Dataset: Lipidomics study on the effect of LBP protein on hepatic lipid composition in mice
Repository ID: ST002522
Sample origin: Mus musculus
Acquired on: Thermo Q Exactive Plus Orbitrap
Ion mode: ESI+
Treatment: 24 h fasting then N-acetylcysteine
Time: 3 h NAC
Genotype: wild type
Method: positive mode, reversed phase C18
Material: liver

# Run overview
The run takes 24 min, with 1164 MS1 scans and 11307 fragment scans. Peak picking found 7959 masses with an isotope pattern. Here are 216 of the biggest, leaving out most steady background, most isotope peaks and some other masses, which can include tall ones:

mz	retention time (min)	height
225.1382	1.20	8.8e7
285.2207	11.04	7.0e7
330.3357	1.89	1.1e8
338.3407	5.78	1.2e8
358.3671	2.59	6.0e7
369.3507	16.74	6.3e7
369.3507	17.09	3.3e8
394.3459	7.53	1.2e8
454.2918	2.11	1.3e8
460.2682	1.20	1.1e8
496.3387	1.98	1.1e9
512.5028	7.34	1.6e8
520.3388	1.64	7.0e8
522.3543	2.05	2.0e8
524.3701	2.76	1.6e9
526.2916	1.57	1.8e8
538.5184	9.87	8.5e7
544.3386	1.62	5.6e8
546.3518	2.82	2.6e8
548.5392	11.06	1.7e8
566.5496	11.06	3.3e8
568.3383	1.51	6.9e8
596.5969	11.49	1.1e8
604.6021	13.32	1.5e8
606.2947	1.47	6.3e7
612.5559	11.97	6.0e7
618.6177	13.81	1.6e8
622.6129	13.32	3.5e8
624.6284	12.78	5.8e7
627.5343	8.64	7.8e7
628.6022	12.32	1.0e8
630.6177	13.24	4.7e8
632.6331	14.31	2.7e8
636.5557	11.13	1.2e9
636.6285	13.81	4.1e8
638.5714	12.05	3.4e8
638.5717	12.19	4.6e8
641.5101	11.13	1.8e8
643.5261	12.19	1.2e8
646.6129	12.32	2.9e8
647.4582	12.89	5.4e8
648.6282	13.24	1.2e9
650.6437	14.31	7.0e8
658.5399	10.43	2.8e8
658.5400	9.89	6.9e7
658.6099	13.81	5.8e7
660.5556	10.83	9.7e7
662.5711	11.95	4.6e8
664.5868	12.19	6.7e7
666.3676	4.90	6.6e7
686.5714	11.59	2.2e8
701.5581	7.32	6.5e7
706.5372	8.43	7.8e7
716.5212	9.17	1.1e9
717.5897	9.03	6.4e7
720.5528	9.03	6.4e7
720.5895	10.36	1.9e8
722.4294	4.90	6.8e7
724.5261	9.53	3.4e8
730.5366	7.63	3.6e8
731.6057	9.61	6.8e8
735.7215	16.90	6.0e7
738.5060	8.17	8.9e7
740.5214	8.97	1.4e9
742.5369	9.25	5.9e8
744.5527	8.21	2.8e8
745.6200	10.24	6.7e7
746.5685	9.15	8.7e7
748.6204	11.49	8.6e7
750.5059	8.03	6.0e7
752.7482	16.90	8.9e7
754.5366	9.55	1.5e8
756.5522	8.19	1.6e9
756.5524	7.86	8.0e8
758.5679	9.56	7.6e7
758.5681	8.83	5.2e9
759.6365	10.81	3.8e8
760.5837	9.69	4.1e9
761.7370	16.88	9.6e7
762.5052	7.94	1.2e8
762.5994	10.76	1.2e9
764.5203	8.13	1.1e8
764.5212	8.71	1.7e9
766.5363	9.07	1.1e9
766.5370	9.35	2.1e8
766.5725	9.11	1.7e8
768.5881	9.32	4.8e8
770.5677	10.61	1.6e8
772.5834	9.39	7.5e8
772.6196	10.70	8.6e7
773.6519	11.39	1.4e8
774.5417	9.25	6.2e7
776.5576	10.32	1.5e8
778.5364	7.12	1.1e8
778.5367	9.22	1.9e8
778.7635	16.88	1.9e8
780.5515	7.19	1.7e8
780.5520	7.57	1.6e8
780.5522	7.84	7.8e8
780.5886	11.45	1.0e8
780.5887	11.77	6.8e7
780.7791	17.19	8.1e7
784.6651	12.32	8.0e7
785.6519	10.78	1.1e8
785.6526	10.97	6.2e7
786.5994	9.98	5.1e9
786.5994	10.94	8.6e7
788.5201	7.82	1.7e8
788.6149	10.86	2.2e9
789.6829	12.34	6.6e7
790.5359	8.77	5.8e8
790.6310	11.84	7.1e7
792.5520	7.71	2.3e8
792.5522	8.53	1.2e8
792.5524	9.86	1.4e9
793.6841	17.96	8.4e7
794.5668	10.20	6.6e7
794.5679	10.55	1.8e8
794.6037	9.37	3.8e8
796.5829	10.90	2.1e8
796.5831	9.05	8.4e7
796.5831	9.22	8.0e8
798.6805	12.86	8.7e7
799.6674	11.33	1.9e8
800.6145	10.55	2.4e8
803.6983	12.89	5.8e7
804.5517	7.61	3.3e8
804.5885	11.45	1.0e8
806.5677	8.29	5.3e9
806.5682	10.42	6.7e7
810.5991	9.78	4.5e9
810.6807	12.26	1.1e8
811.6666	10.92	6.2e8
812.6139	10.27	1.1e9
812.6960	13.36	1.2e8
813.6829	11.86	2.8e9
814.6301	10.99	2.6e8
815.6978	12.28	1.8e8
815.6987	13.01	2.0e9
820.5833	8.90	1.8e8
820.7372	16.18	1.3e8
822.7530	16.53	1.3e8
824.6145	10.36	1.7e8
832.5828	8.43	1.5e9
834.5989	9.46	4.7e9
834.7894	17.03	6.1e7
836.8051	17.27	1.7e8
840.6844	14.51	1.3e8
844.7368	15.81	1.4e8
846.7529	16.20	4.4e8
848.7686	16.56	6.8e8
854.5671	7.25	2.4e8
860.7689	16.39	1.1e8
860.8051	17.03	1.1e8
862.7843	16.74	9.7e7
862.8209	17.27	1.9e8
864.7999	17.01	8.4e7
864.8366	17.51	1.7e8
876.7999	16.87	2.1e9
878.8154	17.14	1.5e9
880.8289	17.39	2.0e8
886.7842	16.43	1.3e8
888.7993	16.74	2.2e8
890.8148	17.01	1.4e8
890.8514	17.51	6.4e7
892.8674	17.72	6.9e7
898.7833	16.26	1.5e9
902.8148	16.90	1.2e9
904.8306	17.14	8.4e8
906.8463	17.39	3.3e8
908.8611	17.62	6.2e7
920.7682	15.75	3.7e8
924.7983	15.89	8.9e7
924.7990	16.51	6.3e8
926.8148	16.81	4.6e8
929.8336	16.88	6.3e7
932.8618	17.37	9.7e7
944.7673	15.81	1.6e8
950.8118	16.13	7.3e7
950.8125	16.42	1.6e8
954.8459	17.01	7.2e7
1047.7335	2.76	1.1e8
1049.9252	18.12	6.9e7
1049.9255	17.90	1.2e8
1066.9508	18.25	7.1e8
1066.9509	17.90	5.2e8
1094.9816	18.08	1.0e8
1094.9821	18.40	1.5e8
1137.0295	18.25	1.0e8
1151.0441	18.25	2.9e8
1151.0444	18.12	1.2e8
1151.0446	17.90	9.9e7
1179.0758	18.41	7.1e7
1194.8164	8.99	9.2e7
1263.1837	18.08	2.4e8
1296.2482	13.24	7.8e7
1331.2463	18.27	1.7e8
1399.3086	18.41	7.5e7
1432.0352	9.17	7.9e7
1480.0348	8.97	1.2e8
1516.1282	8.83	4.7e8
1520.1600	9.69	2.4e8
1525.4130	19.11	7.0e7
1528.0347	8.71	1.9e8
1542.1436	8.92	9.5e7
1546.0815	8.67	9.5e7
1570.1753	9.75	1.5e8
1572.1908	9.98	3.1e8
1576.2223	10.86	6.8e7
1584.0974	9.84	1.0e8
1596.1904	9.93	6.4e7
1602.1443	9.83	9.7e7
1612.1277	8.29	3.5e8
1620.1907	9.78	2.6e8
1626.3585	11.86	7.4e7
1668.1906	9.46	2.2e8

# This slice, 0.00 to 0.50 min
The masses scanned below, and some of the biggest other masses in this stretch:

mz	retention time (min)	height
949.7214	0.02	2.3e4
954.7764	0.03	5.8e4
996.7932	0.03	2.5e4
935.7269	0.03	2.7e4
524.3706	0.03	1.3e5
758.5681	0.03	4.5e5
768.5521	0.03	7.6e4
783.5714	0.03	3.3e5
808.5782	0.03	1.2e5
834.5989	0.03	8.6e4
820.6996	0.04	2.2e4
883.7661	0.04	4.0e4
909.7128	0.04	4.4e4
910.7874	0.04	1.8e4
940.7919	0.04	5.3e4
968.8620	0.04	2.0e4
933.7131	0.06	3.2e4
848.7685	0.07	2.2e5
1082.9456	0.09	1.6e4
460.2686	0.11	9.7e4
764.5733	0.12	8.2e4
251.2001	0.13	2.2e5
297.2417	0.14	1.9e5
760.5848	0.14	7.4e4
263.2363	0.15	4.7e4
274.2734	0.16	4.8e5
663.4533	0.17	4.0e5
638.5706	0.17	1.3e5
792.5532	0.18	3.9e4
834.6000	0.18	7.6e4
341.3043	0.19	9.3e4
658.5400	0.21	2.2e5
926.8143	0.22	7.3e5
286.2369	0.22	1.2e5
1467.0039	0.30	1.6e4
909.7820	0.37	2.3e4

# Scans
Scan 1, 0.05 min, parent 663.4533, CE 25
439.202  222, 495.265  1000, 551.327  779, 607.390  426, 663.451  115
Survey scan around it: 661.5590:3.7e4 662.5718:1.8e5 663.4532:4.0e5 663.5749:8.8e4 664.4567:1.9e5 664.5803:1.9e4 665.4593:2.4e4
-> [M+H]+ of Tris(2,4-di-tert-butylphenyl)phosphate (C42H63O4P); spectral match. CC(C)(C)c1ccc(OP(=O)(Oc2ccc(C(C)(C)C)cc2C(C)(C)C)Oc2ccc(C(C)(C)C)cc2C(C)(C)C)c(C(C)(C)C)c1.
Peak formulas, by exact mass:
- 439.202 C26H32O4P+
- 495.265 C30H40O4P+ loss of C12H24
- 551.327 C34H48O4P+ loss of C8H16
- 607.390 C38H56O4P+ loss of C4H8
- 663.451 precursor

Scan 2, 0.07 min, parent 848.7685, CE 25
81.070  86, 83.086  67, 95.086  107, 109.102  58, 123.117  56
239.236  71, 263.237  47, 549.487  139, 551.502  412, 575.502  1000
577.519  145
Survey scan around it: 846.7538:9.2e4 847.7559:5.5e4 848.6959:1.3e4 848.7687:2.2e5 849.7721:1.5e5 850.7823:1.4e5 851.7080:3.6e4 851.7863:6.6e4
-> [M+NH4]+ of TG 50:2, C53H98O6 (rule-based lipid annotation).
Peak formulas, by exact mass:
- 81.070 C6H9+
- 83.086 C6H11+
- 95.086 C7H11+
- 109.102 C8H13+
- 123.117 C9H15+
- 239.236 C16H31O+
- 263.237 C18H31O+
- 549.487 C35H65O4+
- 575.502 C37H67O4+
- 577.519 C37H69O4+

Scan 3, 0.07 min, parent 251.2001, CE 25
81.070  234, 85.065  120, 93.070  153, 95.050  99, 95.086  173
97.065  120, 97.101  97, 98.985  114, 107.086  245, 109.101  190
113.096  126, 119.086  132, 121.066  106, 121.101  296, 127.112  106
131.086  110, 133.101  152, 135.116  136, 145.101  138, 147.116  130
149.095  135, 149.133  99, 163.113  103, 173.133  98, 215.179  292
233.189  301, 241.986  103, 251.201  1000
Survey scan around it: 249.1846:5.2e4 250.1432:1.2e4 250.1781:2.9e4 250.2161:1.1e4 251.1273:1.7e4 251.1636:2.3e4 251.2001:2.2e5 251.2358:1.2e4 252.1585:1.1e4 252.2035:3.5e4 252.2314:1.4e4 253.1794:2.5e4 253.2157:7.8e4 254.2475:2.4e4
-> The ion is C16H27O2+.
Possible structures for C16H26O2 [M+H]+ (probability):
- Sclareolide, CC1(C)CCCC2(C)C1CCC1(C)OC(=O)CC12: 5%
- something else: 95%
Peak formulas, by exact mass:
- 81.070 C6H9+ loss of C10H18O2
- 85.065 C5H9O+ loss of C11H18O
- 93.070 C7H9+ loss of C9H18O2
- 95.050 C6H7O+ loss of C10H20O
- 95.086 C7H11+ loss of C9H16O2
- 97.065 C6H9O+ loss of C10H18O
- 97.101 C7H13+ loss of C9H14O2
- 107.086 C8H11+ loss of C8H16O2
- 109.101 C8H13+ loss of C8H14O2
- 113.096 C7H13O+ loss of C9H14O
- 119.086 C9H11+ loss of C7H16O2
- 121.066 C8H9O+ loss of C8H18O
- 121.101 C9H13+ loss of C7H14O2
- 127.112 C8H15O+ loss of C8H12O
- 131.086 C10H11+
- 133.101 C10H13+ loss of C6H14O2
- 135.116 C10H15+ loss of C6H12O2
- 149.133 C11H17+ loss of C5H10O2
- 163.113 C11H15O+ loss of C5H12O
- 173.133 C13H17+
- 215.179 C16H23+ loss of 2 H2O
- 233.189 C16H25O+ loss of H2O
- 251.201 precursor

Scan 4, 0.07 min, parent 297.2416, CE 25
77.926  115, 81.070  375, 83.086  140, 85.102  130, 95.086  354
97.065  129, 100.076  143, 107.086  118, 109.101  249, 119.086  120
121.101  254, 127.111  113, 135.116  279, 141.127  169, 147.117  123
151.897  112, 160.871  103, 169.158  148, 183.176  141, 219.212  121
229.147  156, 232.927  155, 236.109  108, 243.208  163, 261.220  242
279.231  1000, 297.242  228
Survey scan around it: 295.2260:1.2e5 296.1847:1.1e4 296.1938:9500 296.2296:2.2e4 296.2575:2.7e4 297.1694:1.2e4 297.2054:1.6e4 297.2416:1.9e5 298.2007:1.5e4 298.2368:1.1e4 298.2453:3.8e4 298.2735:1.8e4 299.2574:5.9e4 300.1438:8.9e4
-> The ion is C18H33O3+.
Peak formulas, by exact mass:
- 81.070 C6H9+
- 83.086 C6H11+
- 85.102 C6H13+
- 95.086 C7H11+
- 97.065 C6H9O+
- 107.086 C8H11+ loss of C10H22O3
- 109.101 C8H13+ loss of C10H20O3
- 119.086 C9H11+
- 121.101 C9H13+ loss of C9H20O3
- 127.111 C8H15O+ loss of C10H18O2
- 135.116 C10H15+ loss of C8H18O3
- 147.117 C11H15+
- 219.212 C16H27+ loss of C2H6O3
- 279.231 C18H31O2+ loss of H2O
- 297.242 precursor

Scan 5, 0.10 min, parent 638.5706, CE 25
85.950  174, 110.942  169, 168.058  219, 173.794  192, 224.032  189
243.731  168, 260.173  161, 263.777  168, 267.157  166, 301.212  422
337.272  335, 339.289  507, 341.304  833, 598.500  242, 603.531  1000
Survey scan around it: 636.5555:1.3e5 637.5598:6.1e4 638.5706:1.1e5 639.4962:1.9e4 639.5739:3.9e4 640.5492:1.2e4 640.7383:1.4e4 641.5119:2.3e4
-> diacylglycerol; DG 36:2; C39H72O5; [M+NH4]+.
Peak formulas, by exact mass:
- 339.289 C21H39O3+

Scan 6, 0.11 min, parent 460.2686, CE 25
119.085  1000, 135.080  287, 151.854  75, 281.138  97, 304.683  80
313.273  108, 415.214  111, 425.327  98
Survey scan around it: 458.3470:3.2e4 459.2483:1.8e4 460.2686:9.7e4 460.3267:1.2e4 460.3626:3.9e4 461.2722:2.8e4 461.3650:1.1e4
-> Best ion formula, uncertain: C26H38NO6+. This scan alone may not settle the call.
Peak formulas, by exact mass:
- 119.085 C9H11+
- 135.080 C9H11O+
- 281.138 C15H21O5+ loss of C11H17NO
- 415.214 C24H31O6+ loss of C2H7N

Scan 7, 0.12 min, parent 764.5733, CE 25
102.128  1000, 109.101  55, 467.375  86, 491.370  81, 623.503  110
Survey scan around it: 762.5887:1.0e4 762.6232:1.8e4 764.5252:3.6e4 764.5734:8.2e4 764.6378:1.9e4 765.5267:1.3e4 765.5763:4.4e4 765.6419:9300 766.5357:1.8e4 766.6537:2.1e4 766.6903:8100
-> Small ions: 109.101 C8H13+, 102.128 C6H16N+.

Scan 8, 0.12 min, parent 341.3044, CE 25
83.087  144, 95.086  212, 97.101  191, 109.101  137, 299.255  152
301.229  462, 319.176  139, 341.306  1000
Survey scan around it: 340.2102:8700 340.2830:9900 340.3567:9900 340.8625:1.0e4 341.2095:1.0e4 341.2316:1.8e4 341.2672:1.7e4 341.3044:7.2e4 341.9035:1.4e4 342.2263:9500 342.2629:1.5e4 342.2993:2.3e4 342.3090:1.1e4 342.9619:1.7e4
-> Best ion formula, uncertain: C21H41O3+. This scan alone may not settle the call.

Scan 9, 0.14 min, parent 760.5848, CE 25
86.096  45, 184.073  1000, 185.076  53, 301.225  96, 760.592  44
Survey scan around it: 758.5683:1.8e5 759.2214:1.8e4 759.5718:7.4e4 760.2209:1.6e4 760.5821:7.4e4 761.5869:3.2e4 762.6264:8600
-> Level 3: PC 34:1 | C42H82NO8P | [M+H]+. Sum composition; the individual chains are not resolved.
Peak formulas, by exact mass:
- 86.096 C5H12N+
- 184.073 C5H15NO4P+
- 760.592 precursor

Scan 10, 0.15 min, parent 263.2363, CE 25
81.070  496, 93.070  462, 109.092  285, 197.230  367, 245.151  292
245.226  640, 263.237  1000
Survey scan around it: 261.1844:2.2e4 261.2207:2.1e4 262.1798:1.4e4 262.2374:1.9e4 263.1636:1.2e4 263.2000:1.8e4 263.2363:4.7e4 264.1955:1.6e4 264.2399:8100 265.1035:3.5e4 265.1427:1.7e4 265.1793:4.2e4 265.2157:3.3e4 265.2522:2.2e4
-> The ion is C18H31O+.
Possible structures for C18H30O [M+H]+ (probability):
- tetracyclo[8.8.0.02,7.012,16]octadecan-5-ol, OC1CCC2C(CCC3CC4CCCC4CCC32)C1: 7%
- tetracyclo[9.7.0.02,8.012,16]octadecan-6-ol, OC1CCCC2C(CCC3C4CCCC4CCC23)C1: 6%
- CC1CCC2(C1)CC1C2CCC2(C)CCCC1(O)C2 (in silico): 3%
- something else: 84%
Peak formulas, by exact mass:
- 81.070 C6H9+ loss of C12H22O
- 93.070 C7H9+ loss of C11H22O
- 245.226 C18H29+ loss of H2O
- 263.237 precursor

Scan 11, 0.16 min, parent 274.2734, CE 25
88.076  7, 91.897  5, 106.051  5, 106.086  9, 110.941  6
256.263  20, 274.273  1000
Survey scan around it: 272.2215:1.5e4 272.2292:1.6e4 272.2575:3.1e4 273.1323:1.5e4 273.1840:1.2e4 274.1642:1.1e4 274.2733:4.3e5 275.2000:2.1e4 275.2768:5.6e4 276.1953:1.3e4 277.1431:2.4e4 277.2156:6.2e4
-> Tentatively Lauryldiethanolamine, CCCCCCCCCCCCN(CCO)CCO or a related isomer (C16H35NO2, [M+H]+).
Peak formulas, by exact mass:
- 88.076 C4H10NO+ loss of C12H26O
- 106.086 C4H12NO2+ loss of C12H24
- 256.263 C16H34NO+ loss of H2O
- 274.273 precursor

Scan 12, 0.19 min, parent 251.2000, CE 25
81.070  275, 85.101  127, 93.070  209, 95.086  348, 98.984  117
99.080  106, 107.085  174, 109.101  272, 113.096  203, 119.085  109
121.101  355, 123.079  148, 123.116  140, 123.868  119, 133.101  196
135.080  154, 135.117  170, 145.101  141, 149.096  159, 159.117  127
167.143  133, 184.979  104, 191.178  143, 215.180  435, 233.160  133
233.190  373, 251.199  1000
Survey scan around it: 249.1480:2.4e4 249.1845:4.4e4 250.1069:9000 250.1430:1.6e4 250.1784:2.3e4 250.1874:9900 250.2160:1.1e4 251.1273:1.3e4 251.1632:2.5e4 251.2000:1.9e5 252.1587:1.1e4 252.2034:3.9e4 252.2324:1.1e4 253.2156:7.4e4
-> Ranked ion formulas (unconfirmed): C16H27O2+ 0.95. Under C16H27O2+: assigned ions: 233.190 C16H25O+, 215.180 C16H23+, 167.143 C11H19O+, 149.096 C10H13O+, 135.117 C10H15+, 135.080 C9H11O+, 133.101 C10H13+, 123.116 C9H15+, 121.101 C9H13+, 119.085 C9H11+, 113.096 C7H13O+, 109.101 C8H13+, 107.085 C8H11+, 99.080 C6H11O+, 95.086 C7H11+, 93.070 C7H9+, 85.101 C6H13+, 81.070 C6H9+. Neutral losses: H2O to 233.190, 2 H2O to 215.180.

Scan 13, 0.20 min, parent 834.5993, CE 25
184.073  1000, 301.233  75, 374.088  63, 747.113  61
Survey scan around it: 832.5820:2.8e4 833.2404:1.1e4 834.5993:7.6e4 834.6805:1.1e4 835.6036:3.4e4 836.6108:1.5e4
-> C48H85NO8P+; most likely C48H84NO8P as [M+H]+. No structure assigned. Likely class: Glycerophospholipids.
Peak formulas, by exact mass:
- 184.073 C5H15NO4P+

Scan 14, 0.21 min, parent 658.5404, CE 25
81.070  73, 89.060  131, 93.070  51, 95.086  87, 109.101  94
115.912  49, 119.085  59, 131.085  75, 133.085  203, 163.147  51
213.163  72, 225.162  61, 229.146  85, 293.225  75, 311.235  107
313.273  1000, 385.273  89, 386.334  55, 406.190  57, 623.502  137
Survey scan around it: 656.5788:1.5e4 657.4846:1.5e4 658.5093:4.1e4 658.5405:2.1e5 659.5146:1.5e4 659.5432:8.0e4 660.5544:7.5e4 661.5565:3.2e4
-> The fragments point to diacylglycerol: DG 16:0_22:6, C41H68O5, [M+NH4]+.
Peak formulas, by exact mass:
- 81.070 C6H9+
- 93.070 C7H9+
- 95.086 C7H11+
- 109.101 C8H13+
- 119.085 C9H11+
- 131.085 C10H11+
- 213.163 C16H21+
- 313.273 C19H37O3+
- 385.273 C25H37O3+
- 623.502 C41H67O4+ loss of H2O + NH3

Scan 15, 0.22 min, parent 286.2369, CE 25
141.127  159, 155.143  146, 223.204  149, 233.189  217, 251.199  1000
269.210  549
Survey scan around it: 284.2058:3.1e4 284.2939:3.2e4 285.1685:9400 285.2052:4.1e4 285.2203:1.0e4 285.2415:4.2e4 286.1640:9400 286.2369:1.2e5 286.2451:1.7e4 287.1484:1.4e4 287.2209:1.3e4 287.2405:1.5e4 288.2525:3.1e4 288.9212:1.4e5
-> The ion is C16H32NO3+. This scan alone may not settle the call.

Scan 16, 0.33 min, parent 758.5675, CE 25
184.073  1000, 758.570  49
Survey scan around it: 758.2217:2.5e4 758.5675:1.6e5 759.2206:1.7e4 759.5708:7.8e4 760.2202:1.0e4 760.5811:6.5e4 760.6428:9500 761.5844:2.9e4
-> Fragments are those of a phosphatidylcholine. Mass fits PC 34:2, C42H80NO8P, as [M+H]+.
Peak formulas, by exact mass:
- 184.073 C5H15NO4P+
- 758.570 precursor

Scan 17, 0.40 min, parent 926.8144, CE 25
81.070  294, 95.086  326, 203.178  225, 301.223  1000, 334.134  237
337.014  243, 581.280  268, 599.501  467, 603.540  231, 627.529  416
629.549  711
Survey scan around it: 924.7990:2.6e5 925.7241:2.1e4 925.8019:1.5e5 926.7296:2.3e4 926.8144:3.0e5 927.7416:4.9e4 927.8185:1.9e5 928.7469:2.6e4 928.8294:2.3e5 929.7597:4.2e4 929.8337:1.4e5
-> [M+NH4]+ of TG 56:5, C59H104O6 (rule-based lipid annotation).
Peak formulas, by exact mass:
- 81.070 C6H9+
- 95.086 C7H11+
- 629.549 C41H73O4+

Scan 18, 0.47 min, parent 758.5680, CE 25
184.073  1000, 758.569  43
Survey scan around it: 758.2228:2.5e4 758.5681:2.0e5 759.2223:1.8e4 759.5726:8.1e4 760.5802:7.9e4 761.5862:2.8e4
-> Level 3: PC 34:2 | C42H80NO8P | [M+H]+.
Peak formulas, by exact mass:
- 184.073 C5H15NO4P+
- 758.569 precursor

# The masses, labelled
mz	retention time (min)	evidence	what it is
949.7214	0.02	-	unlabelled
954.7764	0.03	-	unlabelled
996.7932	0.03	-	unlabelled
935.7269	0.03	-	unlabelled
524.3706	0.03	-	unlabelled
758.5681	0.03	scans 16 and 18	PC 34:2, C42H80NO8P [M+H]+
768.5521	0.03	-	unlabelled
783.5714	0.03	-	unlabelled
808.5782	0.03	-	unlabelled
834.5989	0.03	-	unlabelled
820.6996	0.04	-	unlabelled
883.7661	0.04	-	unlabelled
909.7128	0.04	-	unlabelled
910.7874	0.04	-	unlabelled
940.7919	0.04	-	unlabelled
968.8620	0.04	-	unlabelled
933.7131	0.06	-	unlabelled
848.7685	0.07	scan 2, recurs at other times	TG 50:2, C53H98O6 [M+NH4]+ (perhaps background, or a peak's tail)
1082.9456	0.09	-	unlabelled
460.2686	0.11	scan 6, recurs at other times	tentatively C26H38NO6+ (perhaps background, or a peak's tail)
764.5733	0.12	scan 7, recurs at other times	unlabelled (perhaps background, or a peak's tail)
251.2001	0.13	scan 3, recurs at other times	C16H27O2+ (perhaps background, or a peak's tail)
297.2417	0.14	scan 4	C18H33O3+
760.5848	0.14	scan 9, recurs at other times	PC 34:1, C42H82NO8P [M+H]+ (perhaps background, or a peak's tail)
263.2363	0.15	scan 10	C18H31O+
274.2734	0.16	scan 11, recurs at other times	tentatively Lauryldiethanolamine or an isomer, C16H35NO2 [M+H]+, usually a lab contaminant (perhaps background, or a peak's tail)
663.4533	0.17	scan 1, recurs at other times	putatively Tris(2,4-di-tert-butylphenyl)phosphate, C42H63O4P [M+H]+, usually a lab contaminant (perhaps background, or a peak's tail)
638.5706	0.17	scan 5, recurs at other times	DG 36:2, C39H72O5 [M+NH4]+ (perhaps background, or a peak's tail)
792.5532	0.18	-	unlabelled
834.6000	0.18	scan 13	probably C48H84NO8P [M+H]+
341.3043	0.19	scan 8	tentatively C21H41O3+
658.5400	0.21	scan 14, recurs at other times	DG 16:0_22:6, C41H68O5 [M+NH4]+ (perhaps background, or a peak's tail)
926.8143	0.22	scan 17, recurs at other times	TG 56:5, C59H104O6 [M+NH4]+ (perhaps background, or a peak's tail)
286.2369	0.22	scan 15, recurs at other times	probably C16H32NO3+ (perhaps background, or a peak's tail)
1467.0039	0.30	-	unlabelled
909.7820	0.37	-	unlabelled